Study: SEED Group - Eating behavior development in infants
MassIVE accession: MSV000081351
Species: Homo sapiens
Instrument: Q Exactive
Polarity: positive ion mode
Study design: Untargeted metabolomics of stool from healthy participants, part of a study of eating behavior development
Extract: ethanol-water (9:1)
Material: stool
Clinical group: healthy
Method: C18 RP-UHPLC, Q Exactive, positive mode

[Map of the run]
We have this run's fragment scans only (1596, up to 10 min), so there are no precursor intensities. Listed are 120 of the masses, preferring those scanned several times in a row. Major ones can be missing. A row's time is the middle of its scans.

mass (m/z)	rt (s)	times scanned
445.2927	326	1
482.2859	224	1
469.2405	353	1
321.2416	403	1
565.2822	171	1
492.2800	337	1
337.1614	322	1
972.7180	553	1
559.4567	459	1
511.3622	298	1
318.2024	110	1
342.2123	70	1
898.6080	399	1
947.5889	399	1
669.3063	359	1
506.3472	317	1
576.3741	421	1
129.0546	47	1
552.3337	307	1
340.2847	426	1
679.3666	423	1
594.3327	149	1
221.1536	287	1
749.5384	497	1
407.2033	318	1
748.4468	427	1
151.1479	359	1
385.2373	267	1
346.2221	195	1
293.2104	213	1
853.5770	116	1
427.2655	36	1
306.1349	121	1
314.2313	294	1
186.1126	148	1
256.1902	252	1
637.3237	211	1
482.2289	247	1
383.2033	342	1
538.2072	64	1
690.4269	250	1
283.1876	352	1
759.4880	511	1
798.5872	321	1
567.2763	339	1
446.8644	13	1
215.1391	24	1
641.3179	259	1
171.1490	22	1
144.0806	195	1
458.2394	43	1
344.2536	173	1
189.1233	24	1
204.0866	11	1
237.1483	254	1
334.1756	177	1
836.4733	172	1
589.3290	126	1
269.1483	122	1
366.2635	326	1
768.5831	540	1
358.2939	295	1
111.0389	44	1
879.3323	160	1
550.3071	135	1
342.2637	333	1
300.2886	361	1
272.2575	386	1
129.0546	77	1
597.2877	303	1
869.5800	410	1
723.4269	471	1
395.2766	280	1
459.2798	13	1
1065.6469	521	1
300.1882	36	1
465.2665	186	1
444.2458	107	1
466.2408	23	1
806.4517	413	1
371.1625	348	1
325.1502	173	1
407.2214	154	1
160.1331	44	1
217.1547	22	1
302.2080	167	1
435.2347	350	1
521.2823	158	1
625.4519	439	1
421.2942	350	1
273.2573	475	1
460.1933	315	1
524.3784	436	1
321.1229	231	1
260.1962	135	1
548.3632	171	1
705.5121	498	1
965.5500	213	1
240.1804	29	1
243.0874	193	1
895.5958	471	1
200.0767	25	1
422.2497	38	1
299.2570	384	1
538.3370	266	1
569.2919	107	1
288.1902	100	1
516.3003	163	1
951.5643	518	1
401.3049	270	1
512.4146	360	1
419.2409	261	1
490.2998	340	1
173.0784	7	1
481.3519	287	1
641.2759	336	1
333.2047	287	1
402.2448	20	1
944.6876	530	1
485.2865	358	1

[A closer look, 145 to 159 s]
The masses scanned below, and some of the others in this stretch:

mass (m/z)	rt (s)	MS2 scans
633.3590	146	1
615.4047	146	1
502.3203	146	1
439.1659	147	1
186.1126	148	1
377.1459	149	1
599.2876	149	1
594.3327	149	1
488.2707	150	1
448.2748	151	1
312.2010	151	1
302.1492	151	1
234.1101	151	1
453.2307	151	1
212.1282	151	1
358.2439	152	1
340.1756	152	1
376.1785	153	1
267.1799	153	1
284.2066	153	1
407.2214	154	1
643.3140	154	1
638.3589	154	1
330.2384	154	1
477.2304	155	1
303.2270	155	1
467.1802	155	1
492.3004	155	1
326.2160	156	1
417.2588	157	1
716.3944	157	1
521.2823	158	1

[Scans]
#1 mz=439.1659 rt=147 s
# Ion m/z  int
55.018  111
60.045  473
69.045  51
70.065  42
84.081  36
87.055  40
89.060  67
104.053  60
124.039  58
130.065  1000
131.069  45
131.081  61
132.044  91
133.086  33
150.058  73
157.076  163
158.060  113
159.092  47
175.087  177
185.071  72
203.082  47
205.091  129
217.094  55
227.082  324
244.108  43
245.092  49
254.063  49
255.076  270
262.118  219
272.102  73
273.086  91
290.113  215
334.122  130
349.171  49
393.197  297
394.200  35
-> Likely formula C19H26N4O6S ([M+H]+, ion C19H27N4O6S+). Likely class: Carboxylic acids and derivatives.
Structure candidates for C19H26N4O6S [M+H]+, most likely first:
- CSCCC(NC(=O)C(CC1(O)C=Nc2ccccc21)NC(=O)C(N)CO)C(=O)O (in silico), p=0.12
- not listed, p=0.88
Peaks:
- 55.018 C3H3O+
- 60.045 C2H6NO+
- 69.045 C3H5N2+
- 70.065 C4H8N+
- 87.055 C3H7N2O+
- 89.060 C4H9O2+
- 104.053 C4H10NS+
- 124.039 C6H6NO2+
- 130.065 C9H8N+
- 131.081 C5H11N2O2+
- 132.044 C8H6NO+
- 150.058 C5H12NO2S+
- 157.076 C10H9N2+
- 158.060 C10H8NO+
- 159.092 C10H11N2+
- 175.087 C10H11N2O+
- 203.082 C11H11N2O2+
- 205.091 C12H15NS+•
- 244.108 C13H14N3O2+
- 262.118 C13H16N3O3+
- 272.102 C14H14N3O3+
- 290.113 C14H16N3O4+
- 334.122 C16H20N3O3S+

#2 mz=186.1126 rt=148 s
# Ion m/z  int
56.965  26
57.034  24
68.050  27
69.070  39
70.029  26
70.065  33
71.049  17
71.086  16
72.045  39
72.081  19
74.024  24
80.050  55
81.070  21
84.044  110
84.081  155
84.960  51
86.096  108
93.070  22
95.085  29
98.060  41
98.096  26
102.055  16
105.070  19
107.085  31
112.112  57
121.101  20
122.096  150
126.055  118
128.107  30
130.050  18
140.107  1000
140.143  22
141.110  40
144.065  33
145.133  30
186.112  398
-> Ion formula C9H16NO3+; adduct and structure open. Likely class: Carboxylic acids and derivatives.
Peaks:
- 80.050 C5H6N+
- 84.044 C4H6NO+
- 84.081 C5H10N+
- 86.096 C5H12N+
- 98.060 C5H8NO+ loss of C4H8O2
- 112.112 C7H14N+ loss of C2H2O3
- 122.096 C8H12N+ loss of CH2O2 + H2O
- 126.055 C6H8NO2+ loss of C3H8O
- 140.107 C8H14NO+ loss of CH2O2
- 186.112 precursor

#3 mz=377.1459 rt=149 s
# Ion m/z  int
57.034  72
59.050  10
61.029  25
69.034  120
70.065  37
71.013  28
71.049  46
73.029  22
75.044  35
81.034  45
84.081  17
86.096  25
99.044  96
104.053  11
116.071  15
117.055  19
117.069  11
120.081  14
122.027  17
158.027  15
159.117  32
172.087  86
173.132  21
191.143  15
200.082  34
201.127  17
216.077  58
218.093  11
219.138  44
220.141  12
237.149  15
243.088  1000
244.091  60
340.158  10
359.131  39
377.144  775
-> Riboflavin, C17H20N4O6, [M+H]+, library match (level 2). SMILES Cc1cc2nc3c(O)nc(=O)nc-3n(CC(O)C(O)C(O)CO)c2cc1C. Belongs to Pteridines and derivatives.
Peaks:
- 57.034 C3H5O+
- 61.029 C2H5O2+
- 69.034 C4H5O+
- 71.013 C3H3O2+
- 71.049 C4H7O+
- 73.029 C3H5O2+
- 75.044 C3H7O2+
- 81.034 C5H5O+
- 99.044 C5H7O2+
- 117.055 C5H9O3+
- 172.087 C10H10N3+
- 200.082 C11H10N3O+
- 216.077 C11H10N3O2+
- 377.144 precursor

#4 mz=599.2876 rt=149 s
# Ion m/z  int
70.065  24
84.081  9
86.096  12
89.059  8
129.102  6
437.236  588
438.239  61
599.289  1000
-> Likely formula C24H48O15 ([M+Na]+, ion C24H48NaO15+). Likely class: Organooxygen compounds. This ion alone may not settle the call.
Peaks:
- 437.236 C18H38NaO10+
- 599.289 precursor

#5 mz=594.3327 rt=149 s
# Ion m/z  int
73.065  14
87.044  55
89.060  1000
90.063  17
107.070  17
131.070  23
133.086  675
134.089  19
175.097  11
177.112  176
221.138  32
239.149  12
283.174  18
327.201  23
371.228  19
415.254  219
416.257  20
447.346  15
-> Appears at about the same time as scan 4, and together they fit one molecule, C24H48O15, as [M+Na]+ there and [M+NH4]+ here. That would make the ion C24H52NO15+.
Structure candidates for C24H48O15 [M+NH4]+, most likely first:
- OCCOCCOCCOCCOCCOCCOCCOCCOCCOC1OC(CO)C(O)C(O)C1O (in silico), p=0.21
- not listed, p=0.79
Peaks:
- 87.044 C4H7O2+
- 89.060 C4H9O2+
- 177.112 C8H17O4+
- 415.254 C18H39O10+

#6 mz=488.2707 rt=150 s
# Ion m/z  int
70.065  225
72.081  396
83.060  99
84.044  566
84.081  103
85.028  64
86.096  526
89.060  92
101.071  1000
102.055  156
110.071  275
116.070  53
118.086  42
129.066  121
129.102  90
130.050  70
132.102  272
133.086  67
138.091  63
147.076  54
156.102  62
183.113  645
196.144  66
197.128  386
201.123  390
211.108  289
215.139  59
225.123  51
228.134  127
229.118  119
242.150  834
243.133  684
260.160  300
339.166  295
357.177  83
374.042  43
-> Likely formula C21H37N5O8 ([M+H]+, ion C21H38N5O8+).
Peaks:
- 70.065 C4H8N+
- 72.081 C4H10N+
- 83.060 C4H7N2+
- 84.044 C4H6NO+
- 84.081 C5H10N+
- 85.028 C4H5O2+
- 86.096 C5H12N+
- 89.060 C4H9O2+
- 101.071 C4H9N2O+
- 102.055 C4H8NO2+
- 110.071 C5H8N3+
- 116.070 C5H10NO2+
- 118.086 C5H12NO2+
- 129.066 C5H9N2O2+
- 129.102 C6H13N2O+
- 130.050 C5H8NO3+
- 132.102 C6H14NO2+
- 138.091 C8H12NO+
- 147.076 C5H11N2O3+
- 156.102 C8H14NO2+
- 183.113 C9H15N2O2+
- 196.144 C10H18N3O+
- 197.128 C10H17N2O2+
- 201.123 C9H17N2O3+
- 211.108 C10H15N2O3+
- 215.139 C10H19N2O3+
- 225.123 C11H17N2O3+
- 228.134 C10H18N3O3+
- 229.118 C10H17N2O4+
- 242.150 C11H20N3O3+
- 243.133 C11H19N2O4+
- 260.160 C11H22N3O4+
- 339.166 C15H23N4O5+
- 357.177 C15H25N4O6+

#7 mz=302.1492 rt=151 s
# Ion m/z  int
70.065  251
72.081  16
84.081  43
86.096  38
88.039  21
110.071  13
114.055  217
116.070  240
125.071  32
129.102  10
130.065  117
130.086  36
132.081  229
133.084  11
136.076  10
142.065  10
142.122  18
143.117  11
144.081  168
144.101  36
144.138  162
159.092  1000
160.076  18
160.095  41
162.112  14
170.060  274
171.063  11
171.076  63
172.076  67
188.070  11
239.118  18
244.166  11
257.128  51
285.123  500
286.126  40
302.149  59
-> Formula C16H19N3O3, ion [M+H]+. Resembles trp-pro (NC(Cc1c[nH]c2ccccc12)C(=O)N1CCCC1C(=O)O) but not peak for peak; possibly an isomer. Compound class: Carboxylic acids and derivatives.
Peaks:
- 132.081 C9H10N+
- 144.081 C10H10N+
- 159.092 C10H11N2+
- 170.060 C11H8NO+
- 257.128 C15H17N2O2+ loss of CH3NO
- 285.123 C16H17N2O3+ loss of NH3
- 302.149 precursor

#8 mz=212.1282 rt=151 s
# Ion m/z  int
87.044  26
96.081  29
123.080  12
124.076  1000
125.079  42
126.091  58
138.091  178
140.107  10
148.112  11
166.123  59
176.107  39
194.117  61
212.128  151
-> Ion formula C11H18NO3+; adduct and structure open.
Peaks:
- 124.076 C7H10NO+ loss of C4H8O2
- 126.091 C7H12NO+ loss of C4H6O2
- 138.091 C8H12NO+ loss of C3H6O2
- 166.123 C10H16NO+ loss of CH2O2
- 194.117 C11H16NO2+ loss of H2O
- 212.128 precursor

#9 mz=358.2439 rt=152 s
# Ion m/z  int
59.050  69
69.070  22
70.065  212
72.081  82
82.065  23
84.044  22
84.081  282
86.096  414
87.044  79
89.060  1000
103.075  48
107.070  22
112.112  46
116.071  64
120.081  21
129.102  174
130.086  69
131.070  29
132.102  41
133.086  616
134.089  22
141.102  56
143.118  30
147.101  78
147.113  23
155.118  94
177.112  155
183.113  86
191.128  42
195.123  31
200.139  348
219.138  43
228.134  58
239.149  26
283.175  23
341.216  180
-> Ion formula C15H36NO8+; adduct and structure open. Likely class: Organooxygen compounds.
Peaks:
- 59.050 C3H7O+
- 87.044 C4H7O2+
- 89.060 C4H9O2+
- 103.075 C5H11O2+
- 147.101 C7H15O3+
- 177.112 C8H17O4+
- 191.128 C9H19O4+
- 341.216 C15H33O8+ loss of NH3

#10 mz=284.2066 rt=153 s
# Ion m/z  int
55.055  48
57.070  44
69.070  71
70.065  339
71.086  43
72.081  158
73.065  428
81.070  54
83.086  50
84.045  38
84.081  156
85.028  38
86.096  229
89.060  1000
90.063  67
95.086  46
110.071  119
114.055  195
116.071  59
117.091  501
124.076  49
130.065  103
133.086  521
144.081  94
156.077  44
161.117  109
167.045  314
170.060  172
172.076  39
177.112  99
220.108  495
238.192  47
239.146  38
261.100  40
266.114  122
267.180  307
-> Ion formula C12H30NO6+; adduct and structure open. Likely class: Organooxygen compounds.
Peaks:
- 55.055 C4H7+
- 57.070 C4H9+
- 69.070 C5H9+
- 71.086 C5H11+
- 73.065 C4H9O+
- 81.070 C6H9+
- 83.086 C6H11+
- 89.060 C4H9O2+
- 95.086 C7H11+
- 117.091 C6H13O2+
- 267.180 C12H27O6+ loss of NH3

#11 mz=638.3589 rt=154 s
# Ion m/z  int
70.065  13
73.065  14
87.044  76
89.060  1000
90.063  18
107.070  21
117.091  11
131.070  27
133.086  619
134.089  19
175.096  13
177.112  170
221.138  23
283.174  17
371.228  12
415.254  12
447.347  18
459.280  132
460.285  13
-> Likely formula C26H52O16 ([M+NH4]+, ion C26H56NO16+). Likely class: Organooxygen compounds.
Structure candidates for C26H52O16 [M+NH4]+, most likely first:
- OCCOCCOCCOCCOCCOCCOCCOCCOCCOCCOC1OC(CO)C(O)C(O)C1O (in silico), p=0.18
- OCCOCCOCCOCCOCCOCCOCCOCCOCCOCCOCC1OC(O)C(O)C(O)C1O, p=0.04
- not listed, p=0.78
Peaks:
- 87.044 C4H7O2+
- 89.060 C4H9O2+
- 177.112 C8H17O4+
- 459.280 C20H43O11+

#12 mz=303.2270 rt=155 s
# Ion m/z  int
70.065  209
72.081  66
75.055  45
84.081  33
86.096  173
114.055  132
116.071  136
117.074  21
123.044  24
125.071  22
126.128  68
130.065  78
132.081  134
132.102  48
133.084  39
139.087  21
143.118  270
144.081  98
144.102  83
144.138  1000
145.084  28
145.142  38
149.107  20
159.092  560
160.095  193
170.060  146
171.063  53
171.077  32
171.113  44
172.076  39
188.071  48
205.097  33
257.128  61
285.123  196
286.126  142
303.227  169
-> Likely formula C15H30N2O4 ([M+H]+, ion C15H31N2O4+). Likely class: Carboxylic acids and derivatives.
Peaks:
- 70.065 C4H8N+
- 72.081 C4H10N+
- 75.055 C2H7N2O+
- 86.096 C5H12N+
- 114.055 C5H8NO2+
- 116.071 C5H10NO2+
- 126.128 C8H16N+
- 130.065 C9H8N+
- 132.081 C9H10N+
- 132.102 C6H14NO2+
- 143.118 C7H15N2O+
- 144.081 C10H10N+
- 144.102 C7H14NO2+
- 144.138 C8H18NO+
- 159.092 C10H11N2+
- 171.113 C8H15N2O2+
- 303.227 precursor

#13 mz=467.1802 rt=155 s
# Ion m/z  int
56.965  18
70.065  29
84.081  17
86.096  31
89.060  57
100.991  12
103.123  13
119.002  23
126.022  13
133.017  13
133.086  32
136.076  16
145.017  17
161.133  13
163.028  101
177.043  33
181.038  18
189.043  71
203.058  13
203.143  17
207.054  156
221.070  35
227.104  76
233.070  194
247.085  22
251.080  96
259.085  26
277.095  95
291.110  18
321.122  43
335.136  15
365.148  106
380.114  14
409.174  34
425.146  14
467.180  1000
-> Neutral losses: C6H10O4 to 321.122. Low-mass fragments fit 161.133 C12H17+, 136.076 C8H10NO+, 103.123 C5H15N2+, 89.060 C4H9O2+, 86.096 C5H12N+, 84.081 C5H10N+, 70.065 C4H8N+. Often a marker: 89.060 (polyethylene glycol unit), 86.096 (leucine or isoleucine immonium), 70.065 (proline immonium); isomers are possible. No confident formula. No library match.

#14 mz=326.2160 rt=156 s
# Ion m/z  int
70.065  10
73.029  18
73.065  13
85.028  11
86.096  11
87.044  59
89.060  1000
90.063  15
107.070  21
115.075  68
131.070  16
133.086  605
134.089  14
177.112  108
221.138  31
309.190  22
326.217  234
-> Likely formula C14H28O7 ([M+NH4]+, ion C14H32NO7+).
Structure candidates, most likely first:
- 21-Crown-7, C1COCCOCCOCCOCCOCCOCCO1 as [M+NH4]+, p=0.45
- C=COCCOCCOCCOCCOCCOCCO as [M+NH4]+, p=0.12
- 2-methyl-1,3,6,9,12,15,18-heptaoxacycloicosane, CC1OCCOCCOCCOCCOCCOCCO1 as [M+NH4]+, p=0.07
- NCCOCCOCCOCCOCCOCCOCCO as [M+H]+, p=0.03
- not listed, p=0.33
Peaks:
- 87.044 C4H7O2+
- 89.060 C4H9O2+
- 115.075 C6H11O2+
- 177.112 C8H17O4+
- 326.217 precursor

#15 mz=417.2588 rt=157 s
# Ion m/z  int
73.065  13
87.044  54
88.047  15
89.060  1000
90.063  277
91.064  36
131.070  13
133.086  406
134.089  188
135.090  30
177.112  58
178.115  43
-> Low-mass fragments fit 89.060 C4H9O2+, 87.044 C4H7O2+. Often a marker: 89.060 (polyethylene glycol unit); isomers are possible. Formula candidates: C20H37N2O7+ 0.22. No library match.

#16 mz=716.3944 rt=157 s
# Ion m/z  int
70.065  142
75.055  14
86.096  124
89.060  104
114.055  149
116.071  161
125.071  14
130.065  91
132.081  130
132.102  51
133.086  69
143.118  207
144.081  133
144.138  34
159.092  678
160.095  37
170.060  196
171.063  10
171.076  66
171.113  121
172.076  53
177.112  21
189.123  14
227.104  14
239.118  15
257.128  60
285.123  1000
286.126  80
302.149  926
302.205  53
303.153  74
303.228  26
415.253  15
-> Low-mass fragments fit 171.076 C7H11N2O3+, 159.092 C10H11N2+, 144.081 C10H10N+, 132.081 C9H10N+, 130.065 C9H8N+, 116.071 C5H10NO2+, 114.055 C5H8NO2+, 89.060 C4H9O2+, 86.096 C5H12N+, 70.065 C4H8N+. Often a marker: 159.092 (tryptophan immonium); isomers are possible. No confident formula. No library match.

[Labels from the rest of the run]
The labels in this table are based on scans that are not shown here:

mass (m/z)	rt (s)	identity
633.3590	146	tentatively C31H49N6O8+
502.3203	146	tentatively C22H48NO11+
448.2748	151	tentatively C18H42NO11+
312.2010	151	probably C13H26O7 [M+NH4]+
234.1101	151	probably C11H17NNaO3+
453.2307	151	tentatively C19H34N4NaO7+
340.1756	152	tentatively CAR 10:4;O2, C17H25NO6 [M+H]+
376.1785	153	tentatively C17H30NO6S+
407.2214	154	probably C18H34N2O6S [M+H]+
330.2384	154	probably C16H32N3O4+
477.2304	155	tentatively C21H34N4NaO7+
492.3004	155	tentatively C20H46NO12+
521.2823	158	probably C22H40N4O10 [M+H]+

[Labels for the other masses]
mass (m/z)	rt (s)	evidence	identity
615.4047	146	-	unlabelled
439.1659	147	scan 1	probably C19H26N4O6S [M+H]+
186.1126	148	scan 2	C9H16NO3+
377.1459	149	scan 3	putatively Riboflavin, C17H20N4O6 [M+H]+
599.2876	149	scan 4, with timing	probably [M+Na]+ of the molecule that gives 594.3327 (C24H48O15), in a PEG-type series, so probably a contaminant
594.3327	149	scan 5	probably C24H48O15 [M+NH4]+, in a PEG-type series, so probably a contaminant
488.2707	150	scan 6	probably C21H37N5O8 [M+H]+
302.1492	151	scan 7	tentatively trp-pro or an isomer, C16H19N3O3 [M+H]+
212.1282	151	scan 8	C11H18NO3+
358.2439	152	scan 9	C15H36NO8+, in a PEG-type series, so probably a contaminant
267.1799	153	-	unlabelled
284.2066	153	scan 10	C12H30NO6+
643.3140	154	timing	probably [M+Na]+ of the molecule that gives 638.3589 (C26H52O16), in a PEG-type series, so probably a contaminant
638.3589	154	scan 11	probably C26H52O16 [M+NH4]+, in a PEG-type series, so probably a contaminant
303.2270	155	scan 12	probably C15H30N2O4 [M+H]+
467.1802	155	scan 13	unlabelled
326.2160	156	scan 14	probably C14H28O7 [M+NH4]+
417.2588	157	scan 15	unlabelled
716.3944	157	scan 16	unlabelled

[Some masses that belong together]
- At 149 s, 2 masses probably come from one molecule, C24H48O15, in a PEG-type series, so probably a contaminant: 594.3327 [M+NH4]+ and 599.2876 [M+Na]+.
- At 154 s, 2 masses probably come from one molecule, C26H52O16, in a PEG-type series, so probably a contaminant: 638.3589 [M+NH4]+ and 643.3140 [M+Na]+.